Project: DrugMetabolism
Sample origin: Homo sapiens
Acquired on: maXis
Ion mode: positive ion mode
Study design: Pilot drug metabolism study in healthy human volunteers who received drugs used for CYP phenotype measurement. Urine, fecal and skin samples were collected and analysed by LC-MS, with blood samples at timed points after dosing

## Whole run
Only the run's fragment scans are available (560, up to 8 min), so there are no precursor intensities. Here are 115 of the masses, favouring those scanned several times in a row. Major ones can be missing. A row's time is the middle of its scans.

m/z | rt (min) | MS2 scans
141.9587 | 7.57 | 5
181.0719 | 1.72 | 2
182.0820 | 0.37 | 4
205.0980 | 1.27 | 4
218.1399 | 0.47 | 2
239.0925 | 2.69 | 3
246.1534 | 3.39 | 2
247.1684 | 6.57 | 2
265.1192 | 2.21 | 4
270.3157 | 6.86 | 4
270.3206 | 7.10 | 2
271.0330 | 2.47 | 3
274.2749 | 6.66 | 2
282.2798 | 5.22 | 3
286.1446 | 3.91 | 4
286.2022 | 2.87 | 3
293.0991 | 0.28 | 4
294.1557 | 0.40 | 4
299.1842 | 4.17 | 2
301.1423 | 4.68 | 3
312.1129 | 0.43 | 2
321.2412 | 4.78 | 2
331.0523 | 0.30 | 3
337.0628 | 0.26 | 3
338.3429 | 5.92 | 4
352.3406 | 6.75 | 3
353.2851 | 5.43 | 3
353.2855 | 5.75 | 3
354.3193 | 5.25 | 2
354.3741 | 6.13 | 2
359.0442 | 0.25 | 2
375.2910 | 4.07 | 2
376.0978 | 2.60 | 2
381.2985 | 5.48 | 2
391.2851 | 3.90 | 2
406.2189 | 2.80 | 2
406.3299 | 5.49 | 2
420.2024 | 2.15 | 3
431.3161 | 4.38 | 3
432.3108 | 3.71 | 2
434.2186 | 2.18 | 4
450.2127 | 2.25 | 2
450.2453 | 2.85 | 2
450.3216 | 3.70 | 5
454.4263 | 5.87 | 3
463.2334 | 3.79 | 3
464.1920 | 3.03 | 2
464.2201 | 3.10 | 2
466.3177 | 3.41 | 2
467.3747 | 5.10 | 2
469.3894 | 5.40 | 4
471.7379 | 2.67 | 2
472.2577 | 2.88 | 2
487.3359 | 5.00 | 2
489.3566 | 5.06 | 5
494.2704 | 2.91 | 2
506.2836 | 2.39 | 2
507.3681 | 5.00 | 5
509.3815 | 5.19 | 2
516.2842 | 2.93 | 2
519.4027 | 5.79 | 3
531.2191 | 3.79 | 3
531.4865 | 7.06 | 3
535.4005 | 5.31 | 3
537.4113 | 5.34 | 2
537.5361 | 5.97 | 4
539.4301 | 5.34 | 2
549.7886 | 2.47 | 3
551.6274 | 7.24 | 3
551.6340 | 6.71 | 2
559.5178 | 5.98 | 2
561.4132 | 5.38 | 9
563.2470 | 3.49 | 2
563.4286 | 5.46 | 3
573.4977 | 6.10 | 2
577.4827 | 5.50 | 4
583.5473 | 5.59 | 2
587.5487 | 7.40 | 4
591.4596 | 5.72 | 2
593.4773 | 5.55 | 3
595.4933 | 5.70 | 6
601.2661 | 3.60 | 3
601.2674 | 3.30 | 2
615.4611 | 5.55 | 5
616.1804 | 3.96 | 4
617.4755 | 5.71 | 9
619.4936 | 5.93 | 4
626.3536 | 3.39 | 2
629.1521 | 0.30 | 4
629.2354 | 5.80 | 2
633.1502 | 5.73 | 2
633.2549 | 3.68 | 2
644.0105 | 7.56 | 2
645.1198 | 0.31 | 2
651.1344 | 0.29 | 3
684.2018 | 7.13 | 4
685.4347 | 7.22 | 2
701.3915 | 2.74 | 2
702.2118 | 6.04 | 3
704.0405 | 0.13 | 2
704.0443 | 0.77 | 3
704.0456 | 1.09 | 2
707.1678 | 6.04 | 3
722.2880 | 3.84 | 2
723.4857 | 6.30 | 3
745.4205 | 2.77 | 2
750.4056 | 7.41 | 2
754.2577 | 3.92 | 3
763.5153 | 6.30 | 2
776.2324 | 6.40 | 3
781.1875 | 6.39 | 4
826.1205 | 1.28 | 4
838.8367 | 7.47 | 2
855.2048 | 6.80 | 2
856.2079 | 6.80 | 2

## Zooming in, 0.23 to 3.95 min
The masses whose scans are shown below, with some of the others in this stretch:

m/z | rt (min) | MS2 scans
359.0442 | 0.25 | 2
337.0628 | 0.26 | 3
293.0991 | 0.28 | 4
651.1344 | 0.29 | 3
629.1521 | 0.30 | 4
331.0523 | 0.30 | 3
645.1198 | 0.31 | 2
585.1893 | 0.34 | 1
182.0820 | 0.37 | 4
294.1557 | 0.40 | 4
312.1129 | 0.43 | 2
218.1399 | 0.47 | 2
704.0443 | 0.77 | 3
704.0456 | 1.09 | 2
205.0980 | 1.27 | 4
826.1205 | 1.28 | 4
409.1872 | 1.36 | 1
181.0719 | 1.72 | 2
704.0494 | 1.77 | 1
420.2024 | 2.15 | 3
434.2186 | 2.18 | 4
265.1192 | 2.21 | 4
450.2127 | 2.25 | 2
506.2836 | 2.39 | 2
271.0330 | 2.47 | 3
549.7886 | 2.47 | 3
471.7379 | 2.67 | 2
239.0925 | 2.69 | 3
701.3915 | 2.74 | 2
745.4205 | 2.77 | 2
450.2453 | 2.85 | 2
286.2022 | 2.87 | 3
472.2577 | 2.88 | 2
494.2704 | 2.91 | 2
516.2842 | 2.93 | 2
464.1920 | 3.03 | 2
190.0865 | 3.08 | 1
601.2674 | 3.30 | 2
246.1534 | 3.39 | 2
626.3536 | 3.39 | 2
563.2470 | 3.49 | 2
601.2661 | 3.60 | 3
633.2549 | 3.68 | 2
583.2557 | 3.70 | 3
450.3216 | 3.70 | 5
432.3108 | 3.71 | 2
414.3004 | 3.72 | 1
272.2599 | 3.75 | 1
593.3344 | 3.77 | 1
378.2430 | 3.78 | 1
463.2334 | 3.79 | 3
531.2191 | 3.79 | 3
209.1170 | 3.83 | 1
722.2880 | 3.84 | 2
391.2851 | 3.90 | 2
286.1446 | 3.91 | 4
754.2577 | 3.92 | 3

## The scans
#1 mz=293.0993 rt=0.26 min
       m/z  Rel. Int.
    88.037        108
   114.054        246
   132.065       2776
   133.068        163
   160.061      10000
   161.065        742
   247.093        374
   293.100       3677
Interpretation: [M+H]+, C10H16N2O8, O=C(O)CN(CCN(CC(=O)O)CC(=O)O)CC(=O)O, EDTA [level 2]. (Organic acids and derivatives > Carboxylic acids and derivatives).
Peaks: 88.037 = C3H6NO2+ | 114.054 = C5H8NO2+ | 132.065 = C5H10NO3+ | 160.061 = C6H10NO4+ (*CCN(CC(=O)O)CC(=O)O) | 247.093 = C9H15N2O6+ (loss of CH2O2) | 293.100 = precursor

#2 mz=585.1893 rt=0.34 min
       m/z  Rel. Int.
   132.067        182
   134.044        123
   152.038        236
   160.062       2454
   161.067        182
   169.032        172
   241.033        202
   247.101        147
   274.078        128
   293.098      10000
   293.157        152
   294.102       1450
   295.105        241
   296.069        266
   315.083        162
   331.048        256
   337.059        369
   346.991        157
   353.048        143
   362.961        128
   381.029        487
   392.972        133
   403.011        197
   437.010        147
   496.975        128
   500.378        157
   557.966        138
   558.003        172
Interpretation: Appears at about the same time as scan 1, and together they fit one molecule, C10H16N2O8, as [M+H]+ there and [2M+H]+ here. So this ion is probably C20H33N4O16+.
Peaks: 381.029 = C12H13O14+

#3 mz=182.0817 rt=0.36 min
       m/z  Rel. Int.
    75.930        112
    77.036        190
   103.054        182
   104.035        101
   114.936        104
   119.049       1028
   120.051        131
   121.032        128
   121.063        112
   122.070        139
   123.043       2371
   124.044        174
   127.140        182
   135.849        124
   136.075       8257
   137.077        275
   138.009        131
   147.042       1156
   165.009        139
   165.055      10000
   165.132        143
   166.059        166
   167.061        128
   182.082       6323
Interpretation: Putatively Tyrosine (C9H11NO3, [M+H]+): c1cc(CC(N)C(=O)O)ccc1O. Compound class: Carboxylic acids and derivatives.
Peaks: 119.049 = C8H7O+ (loss of CH5NO2) | 123.043 = C7H7O2+ (loss of C2H5NO) | 136.075 = C8H10NO+ (loss of CH2O2) | 147.042 = C9H7O2+ (loss of H2O + NH3) | 165.055 = C9H9O3+ (loss of NH3) | 182.082 = precursor

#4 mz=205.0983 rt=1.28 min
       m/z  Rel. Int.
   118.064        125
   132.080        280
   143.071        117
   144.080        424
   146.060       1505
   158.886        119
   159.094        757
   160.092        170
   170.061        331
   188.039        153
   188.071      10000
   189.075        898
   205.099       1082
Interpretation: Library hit: Tryptophan; C11H12N2O2; [M+H]+; NC(Cc1c[nH]c2ccccc12)C(=O)O. The isomer O=C(O)CNCc1c[nH]c2ccccc12 fits about as well. Compound class: Organoheterocyclic compounds > Indoles and derivatives.
Peaks: 118.064 = C8H8N+ (loss of C3H5NO2) | 132.080 = C9H10N+ (loss of C2H3NO2) | 144.080 = C10H10N+ (loss of CH3NO2) | 146.060 = C9H8NO+ (loss of C2H5NO) | 188.071 = C11H10NO2+ (loss of NH3) | 205.099 = precursor

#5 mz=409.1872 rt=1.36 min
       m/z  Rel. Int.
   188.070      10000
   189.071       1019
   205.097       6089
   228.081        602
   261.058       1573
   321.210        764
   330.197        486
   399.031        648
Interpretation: Ion formula C22H25N4O4+; adduct and structure open. (p = 0.99). Likely class: Indoles and derivatives.
Peaks: 188.070 = C11H10NO2+ | 205.097 = C11H13N2O2+ | 228.081 = C17H10N+

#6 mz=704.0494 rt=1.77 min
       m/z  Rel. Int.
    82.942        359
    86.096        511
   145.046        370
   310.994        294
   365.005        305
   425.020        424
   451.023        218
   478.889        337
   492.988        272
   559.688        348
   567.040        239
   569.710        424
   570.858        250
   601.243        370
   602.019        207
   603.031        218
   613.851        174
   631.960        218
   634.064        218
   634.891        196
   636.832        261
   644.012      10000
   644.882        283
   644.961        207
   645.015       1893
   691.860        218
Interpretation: Ion C18H21F3N3O23+; neutral C18H20F3N3O23, RDBE 9; structure open.
Peaks: 86.096 = C5H12N+

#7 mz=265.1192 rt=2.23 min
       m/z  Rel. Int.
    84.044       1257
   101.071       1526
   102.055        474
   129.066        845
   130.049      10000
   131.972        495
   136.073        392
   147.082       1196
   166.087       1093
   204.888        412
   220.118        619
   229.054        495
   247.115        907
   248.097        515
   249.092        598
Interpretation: Level 3: C13H16N2O4 | [M+H]+ | Phenylacetylglutamine or isomer | N=C(O)CCC(N=C(O)Cc1ccccc1)C(=O)O. (Organic acids and derivatives / Carboxylic acids and derivatives).
Peaks: 84.044 = C4H6NO+ | 101.071 = C4H9N2O+ | 102.055 = C4H8NO2+ | 129.066 = C5H9N2O2+ | 130.049 = C5H8NO3+ | 136.073 = C8H10NO+

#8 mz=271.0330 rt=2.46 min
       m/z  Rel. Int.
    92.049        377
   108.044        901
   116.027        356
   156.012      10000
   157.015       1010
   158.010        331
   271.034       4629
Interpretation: Level 2: sulfamethizole | C9H10N4O2S2 | [M+H]+ | Cc1nnc(NS(=O)(=O)c2ccc(N)cc2)s1. Belongs to Benzene and substituted derivatives.
Peaks: 92.049 = C6H6N+ (*c1ccc(N)cc1) | 108.044 = C6H6NO+ | 116.027 = C3H6N3S+ | 156.012 = C6H6NO2S+ (*S(=O)(=O)c1ccc(N)cc1) | 158.010 = C6H8NS2+

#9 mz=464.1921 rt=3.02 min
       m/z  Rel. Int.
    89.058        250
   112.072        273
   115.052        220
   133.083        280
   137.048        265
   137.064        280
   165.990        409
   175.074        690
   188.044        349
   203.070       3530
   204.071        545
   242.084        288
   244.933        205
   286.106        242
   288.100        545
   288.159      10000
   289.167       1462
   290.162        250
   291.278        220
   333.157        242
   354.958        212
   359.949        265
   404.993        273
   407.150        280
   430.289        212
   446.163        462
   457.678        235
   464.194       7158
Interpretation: Likely formula C23H29NO9 ([M+H]+, ion C23H30NO9+). (p = 0.92). Likely class: Organooxygen compounds.
Candidates for C23H29NO9 [M+H]+, with the chance of each: COc1cc(C=CC=CC(=O)N2CCCCC2)ccc1OC1OC(C(=O)O)C(O)C(O)C1O (in silico), p=0.20 | none of these, p=0.80
Peaks: 175.074 = C11H11O2+ | 203.070 = C12H11O3+ | 288.159 = C17H22NO3+ | 464.194 = precursor

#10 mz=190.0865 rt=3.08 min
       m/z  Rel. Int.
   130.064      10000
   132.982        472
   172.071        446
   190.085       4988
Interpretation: Likely formula C11H11NO2 ([M+H]+, ion C11H12NO2+). (p = 0.92).
Candidates for C11H11NO2 [M+H]+, with the chance of each: Indole-3-propionic acid, O=C(O)CCc1c[nH]c2ccccc12, p=0.27 | none of these, p=0.73
Peaks: 130.064 = C9H8N+ (loss of C2H4O2) | 190.085 = precursor

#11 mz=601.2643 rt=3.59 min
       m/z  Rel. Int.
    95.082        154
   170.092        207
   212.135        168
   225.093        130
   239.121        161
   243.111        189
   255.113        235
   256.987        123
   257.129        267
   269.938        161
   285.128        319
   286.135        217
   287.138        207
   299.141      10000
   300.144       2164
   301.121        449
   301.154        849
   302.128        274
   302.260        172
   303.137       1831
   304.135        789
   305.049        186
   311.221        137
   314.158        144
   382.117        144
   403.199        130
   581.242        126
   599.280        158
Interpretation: Ion formula C33H37N4O7+; adduct and structure open. (p = 0.95). Likely class: Tetrapyrroles and derivatives.
Peaks: 301.121 = C21H17O2+ | 303.137 = C21H19O2+ | 304.135 = C13H22NO7+

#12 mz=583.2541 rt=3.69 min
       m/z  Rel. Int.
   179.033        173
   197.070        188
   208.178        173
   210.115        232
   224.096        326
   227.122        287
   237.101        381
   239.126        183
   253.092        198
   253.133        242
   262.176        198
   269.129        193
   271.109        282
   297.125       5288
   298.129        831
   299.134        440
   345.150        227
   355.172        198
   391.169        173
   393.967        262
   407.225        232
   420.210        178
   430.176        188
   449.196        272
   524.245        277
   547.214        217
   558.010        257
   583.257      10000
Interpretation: Best ion formula, uncertain: C33H35N4O6+. (p = 0.77).
Candidates for C33H34N4O6 [M+H]+, with the chance of each: C=CC1=C(C)C(=O)NC1=Cc1[nH]c(Cc2[nH]c3c(c2CCC(=O)O)C(C)C2=C(C=C)C(=O)NC2=C3)c(CCC(=O)O)c1C, p=0.20 | COc1cn2c(c(Cc3c4n(cc(OC)c3=O)-c3c(ccnc3CC(C)C)C4O)c1=O)C(=O)c1ccnc(CC(C)C)c1-2 (in silico), p=0.06 | none of these, p=0.74
Peaks: 227.122 = C7H19N2O6+ | 237.101 = C15H13N2O+ | 253.133 = C16H17N2O+ | 299.134 = C12H19N4O5+ | 583.257 = precursor

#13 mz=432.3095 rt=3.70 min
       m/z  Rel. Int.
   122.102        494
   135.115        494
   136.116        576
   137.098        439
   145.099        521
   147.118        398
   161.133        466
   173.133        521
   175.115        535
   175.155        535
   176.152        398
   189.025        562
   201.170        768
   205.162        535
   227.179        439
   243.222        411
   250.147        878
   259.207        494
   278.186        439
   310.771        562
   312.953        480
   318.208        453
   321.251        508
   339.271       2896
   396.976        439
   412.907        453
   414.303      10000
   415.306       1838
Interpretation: Ion formula C26H42NO4+; adduct and structure open.

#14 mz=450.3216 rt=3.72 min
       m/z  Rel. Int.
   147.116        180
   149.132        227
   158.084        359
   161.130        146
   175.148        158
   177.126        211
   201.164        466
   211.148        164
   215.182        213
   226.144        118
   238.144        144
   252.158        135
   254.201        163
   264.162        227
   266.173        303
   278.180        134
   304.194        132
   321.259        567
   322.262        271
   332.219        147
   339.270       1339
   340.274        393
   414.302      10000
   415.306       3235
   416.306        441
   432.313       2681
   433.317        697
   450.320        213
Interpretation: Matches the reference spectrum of Glycoursodeoxycholic acid. Formula C26H43NO5, ion [M+H]+, structure CC(CCC(=O)NCC(=O)O)C1CCC2C3C(O)CC4CC(O)CCC4(C)C3CCC12C. The isomer Glycohyodeoxycholic acid (CC(CCC(=O)NCC(=O)O)C1CCC2C3CC(O)C4CC(O)CCC4(C)C3CCC12C) fits about as well. (Lipids and lipid-like molecules / Steroids and steroid derivatives).
Peaks: 147.116 = C11H15+ | 175.148 = C13H19+ | 177.126 = C12H17O+ | 201.164 = C15H21+ | 211.148 = C16H19+ | 238.144 = C13H20NO3+ | 252.158 = C14H22NO3+ | 266.173 = C15H24NO3+ | 339.270 = C24H35O+ | 414.302 = C26H40NO3+ (loss of 2 H2O) | 432.313 = C26H42NO4+ (loss of H2O) | 450.320 = precursor

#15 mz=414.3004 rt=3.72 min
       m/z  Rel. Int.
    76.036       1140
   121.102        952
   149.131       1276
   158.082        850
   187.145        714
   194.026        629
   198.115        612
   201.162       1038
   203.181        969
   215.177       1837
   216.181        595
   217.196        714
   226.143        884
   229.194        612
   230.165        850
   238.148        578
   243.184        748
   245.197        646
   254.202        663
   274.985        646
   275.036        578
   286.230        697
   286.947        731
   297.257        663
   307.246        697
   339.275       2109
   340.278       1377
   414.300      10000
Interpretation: Best ion formula, uncertain: C26H40NO3+. A better scan would help confirm this. (p = 0.81).
Candidates for C26H41NO4 [M+H-H2O]+, with the chance of each: CC(CCC(=O)NCC(=O)O)C1CCC2C3CC=C4CC(O)CCC4(C)C3CCC12C, p=0.28 | none of these, p=0.72
Peaks: 121.102 = C9H13+ | 149.131 = C11H17+ | 201.162 = C15H21+ | 215.177 = C16H23+ | 217.196 = C16H25+ | 226.143 = C12H20NO3+ | 229.194 = C17H25+ | 297.257 = C22H33+ | 414.300 = precursor

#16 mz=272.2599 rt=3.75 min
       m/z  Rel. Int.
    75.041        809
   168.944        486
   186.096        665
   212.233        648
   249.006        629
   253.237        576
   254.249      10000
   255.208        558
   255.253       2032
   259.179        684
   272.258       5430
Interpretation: Best ion formula, uncertain: C16H34NO2+. (p = 0.72).
Candidates for C16H33NO2 [M+H]+, with the chance of each: 3-dehydrohexadecasphinganine, CCCCCCCCCCCCCC(=O)C(N)CO, p=0.16 | none of these, p=0.84
Peaks: 254.249 = C16H32NO+ (loss of H2O) | 272.258 = precursor

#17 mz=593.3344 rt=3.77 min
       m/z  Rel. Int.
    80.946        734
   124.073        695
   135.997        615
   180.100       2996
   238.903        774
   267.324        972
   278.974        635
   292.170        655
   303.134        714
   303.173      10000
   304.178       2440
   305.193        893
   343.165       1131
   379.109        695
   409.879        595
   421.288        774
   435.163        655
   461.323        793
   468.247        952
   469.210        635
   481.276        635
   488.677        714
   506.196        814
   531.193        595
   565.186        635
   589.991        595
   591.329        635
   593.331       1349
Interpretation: Likely formula C33H44N4O6 ([M+H]+, ion C33H45N4O6+). (p = 0.89). Likely class: Tetrapyrroles and derivatives.
Candidates for C33H44N4O6 [M+H]+, with the chance of each: Urobilinogen, CCC1=C(C)C(Cc2[nH]c(Cc3[nH]c(CC4NC(=O)C(C)=C4CC)c(C)c3CCC(=O)O)c(CCC(=O)O)c2C)NC1=O, p=0.47 | C=CC1=C(O)NC(Cc2[nH]c(Cc3[nH]c(C=C4NC(=O)C(C)C4CC)c(C)c3CCC(=O)O)c(CCC(=O)O)c2C)C1C, p=0.03 | none of these, p=0.50
Peaks: 292.170 = C20H22NO+ | 303.173 = C22H23O+ | 435.163 = C23H23N4O5+ | 469.210 = C24H29N4O6+ | 481.276 = C27H37N4O4+ | 593.331 = precursor

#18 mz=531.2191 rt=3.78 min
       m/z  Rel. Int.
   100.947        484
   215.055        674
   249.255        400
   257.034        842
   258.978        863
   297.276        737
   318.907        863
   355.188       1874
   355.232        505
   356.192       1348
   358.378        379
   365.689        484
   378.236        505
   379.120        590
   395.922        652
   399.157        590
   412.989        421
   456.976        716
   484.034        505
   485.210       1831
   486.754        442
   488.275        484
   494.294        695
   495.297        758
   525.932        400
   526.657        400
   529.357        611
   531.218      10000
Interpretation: Best ion formula, uncertain: C26H36NaO10+.

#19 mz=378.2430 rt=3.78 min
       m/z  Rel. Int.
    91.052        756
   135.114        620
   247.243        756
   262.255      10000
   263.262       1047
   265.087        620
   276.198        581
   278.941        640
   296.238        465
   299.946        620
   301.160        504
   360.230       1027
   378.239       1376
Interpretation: Ion formula C18H37NO5P+; adduct and structure open. Much of the strong signal is not assigned to this ion.

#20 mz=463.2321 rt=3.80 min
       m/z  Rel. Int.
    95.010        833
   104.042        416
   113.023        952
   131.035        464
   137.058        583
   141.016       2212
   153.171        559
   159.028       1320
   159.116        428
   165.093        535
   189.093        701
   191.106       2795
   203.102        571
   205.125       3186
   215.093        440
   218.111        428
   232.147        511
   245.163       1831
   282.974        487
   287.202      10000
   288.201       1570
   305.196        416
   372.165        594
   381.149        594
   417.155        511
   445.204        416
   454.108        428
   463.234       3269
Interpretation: Best ion formula, uncertain: C25H35O8+. A better scan would help confirm this. (p = 0.73).
Peaks: 113.023 = C5H5O3+ | 131.035 = C5H7O4+ | 137.058 = C8H9O2+ | 141.016 = C6H5O4+ | 159.028 = C6H7O5+ | 159.116 = C12H15+ | 191.106 = C12H15O2+ | 287.202 = C19H27O2+ | 305.196 = C15H29O6+ | 381.149 = C19H25O8+ (loss of C6H10) | 463.234 = precursor

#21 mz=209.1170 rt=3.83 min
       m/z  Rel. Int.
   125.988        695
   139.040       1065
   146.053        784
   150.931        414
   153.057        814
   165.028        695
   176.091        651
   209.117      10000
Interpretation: Likely formula C12H16O3 ([M+H]+, ion C12H17O3+).

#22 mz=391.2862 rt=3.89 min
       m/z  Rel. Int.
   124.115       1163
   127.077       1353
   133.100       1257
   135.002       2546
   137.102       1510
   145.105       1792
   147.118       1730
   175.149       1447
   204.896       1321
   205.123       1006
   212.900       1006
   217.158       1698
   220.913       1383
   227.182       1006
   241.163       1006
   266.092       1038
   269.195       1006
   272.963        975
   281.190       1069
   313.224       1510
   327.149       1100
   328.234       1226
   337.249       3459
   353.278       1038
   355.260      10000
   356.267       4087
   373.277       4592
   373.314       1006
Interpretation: Ion formula C24H39O4+; adduct and structure open.

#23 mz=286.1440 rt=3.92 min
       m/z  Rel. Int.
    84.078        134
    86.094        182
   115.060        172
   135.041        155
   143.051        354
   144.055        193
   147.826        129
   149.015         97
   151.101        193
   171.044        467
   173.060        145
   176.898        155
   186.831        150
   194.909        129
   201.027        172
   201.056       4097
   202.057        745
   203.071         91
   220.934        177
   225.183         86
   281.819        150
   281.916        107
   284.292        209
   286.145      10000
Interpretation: Ion formula C17H20NO3+; adduct and structure open. A better scan would help confirm this.

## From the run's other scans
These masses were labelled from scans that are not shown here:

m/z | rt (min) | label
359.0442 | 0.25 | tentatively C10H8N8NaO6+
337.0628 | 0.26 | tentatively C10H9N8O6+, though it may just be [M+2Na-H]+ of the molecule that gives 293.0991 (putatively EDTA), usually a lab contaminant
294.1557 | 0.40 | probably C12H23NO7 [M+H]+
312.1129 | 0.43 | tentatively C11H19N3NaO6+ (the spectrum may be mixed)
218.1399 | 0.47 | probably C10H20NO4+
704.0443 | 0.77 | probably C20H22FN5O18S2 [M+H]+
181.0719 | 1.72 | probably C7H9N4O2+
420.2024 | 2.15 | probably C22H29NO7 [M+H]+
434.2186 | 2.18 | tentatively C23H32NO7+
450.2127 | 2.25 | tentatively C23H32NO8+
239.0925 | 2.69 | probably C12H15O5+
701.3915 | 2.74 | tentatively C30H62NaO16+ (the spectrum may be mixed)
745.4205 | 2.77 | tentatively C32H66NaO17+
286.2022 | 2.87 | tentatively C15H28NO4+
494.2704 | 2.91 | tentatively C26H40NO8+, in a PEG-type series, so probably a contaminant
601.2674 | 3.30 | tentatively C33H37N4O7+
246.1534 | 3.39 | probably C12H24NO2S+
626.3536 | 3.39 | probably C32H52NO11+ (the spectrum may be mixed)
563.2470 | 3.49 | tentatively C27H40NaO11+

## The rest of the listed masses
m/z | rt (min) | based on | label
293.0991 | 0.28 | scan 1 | putatively EDTA, C10H16N2O8 [M+H]+, usually a lab contaminant
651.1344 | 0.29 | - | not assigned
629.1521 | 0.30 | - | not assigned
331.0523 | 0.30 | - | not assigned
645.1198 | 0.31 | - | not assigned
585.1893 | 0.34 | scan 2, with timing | probably [2M+H]+ of the molecule that gives 293.0991 (putatively EDTA), usually a lab contaminant
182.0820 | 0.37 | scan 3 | putatively Tyrosine, C9H11NO3 [M+H]+
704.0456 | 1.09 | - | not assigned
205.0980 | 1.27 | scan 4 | putatively Tryptophan or an isomer, C11H12N2O2 [M+H]+
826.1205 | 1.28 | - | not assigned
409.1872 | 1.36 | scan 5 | C22H25N4O4+
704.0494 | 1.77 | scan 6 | C18H21F3N3O23+
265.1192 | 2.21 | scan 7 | tentatively Phenylacetylglutamine or an isomer, C13H16N2O4 [M+H]+
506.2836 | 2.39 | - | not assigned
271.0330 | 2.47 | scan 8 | putatively sulfamethizole, C9H10N4O2S2 [M+H]+, often an added standard
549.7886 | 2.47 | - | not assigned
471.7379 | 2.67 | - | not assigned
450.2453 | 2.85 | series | likely a PEG-type polymer or detergent, in a series with steps of C2H4O
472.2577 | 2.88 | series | likely a PEG-type polymer or detergent, in a series with steps of C2H4O
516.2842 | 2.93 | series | likely a PEG-type polymer or detergent, in a series with steps of C2H4O
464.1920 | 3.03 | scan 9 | probably C23H29NO9 [M+H]+
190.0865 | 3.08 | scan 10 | probably C11H11NO2 [M+H]+
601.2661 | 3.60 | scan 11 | C33H37N4O7+
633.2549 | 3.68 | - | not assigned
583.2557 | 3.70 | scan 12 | tentatively C33H35N4O6+
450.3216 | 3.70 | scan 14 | putatively Glycoursodeoxycholic acid or an isomer, C26H43NO5 [M+H]+
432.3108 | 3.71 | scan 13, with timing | probably [M+H-H2O]+ of the molecule that gives 450.3216 (putatively Glycoursodeoxycholic acid or an isomer)
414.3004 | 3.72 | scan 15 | tentatively C26H40NO3+
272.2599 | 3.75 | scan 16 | tentatively C16H34NO2+
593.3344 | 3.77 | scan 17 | probably C33H44N4O6 [M+H]+
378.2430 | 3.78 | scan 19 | probably C18H37NO5P+ (the spectrum may be mixed)
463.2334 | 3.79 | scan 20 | tentatively C25H35O8+
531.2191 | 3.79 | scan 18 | tentatively C26H36NaO10+
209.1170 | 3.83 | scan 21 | probably C12H16O3 [M+H]+
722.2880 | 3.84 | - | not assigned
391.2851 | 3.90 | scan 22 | probably C24H39O4+
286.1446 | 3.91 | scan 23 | probably C17H20NO3+
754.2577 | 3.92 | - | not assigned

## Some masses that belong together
- At 0.28 min, 2 masses probably come from one molecule, putatively EDTA (C10H16N2O8), usually a lab contaminant: 293.0991 [M+H]+ and 585.1893 [2M+H]+.
- At 3.70 min, 2 masses probably come from one molecule, putatively Glycoursodeoxycholic acid or an isomer (C26H43NO5): 450.3216 [M+H]+ and 432.3108 [M+H-H2O]+.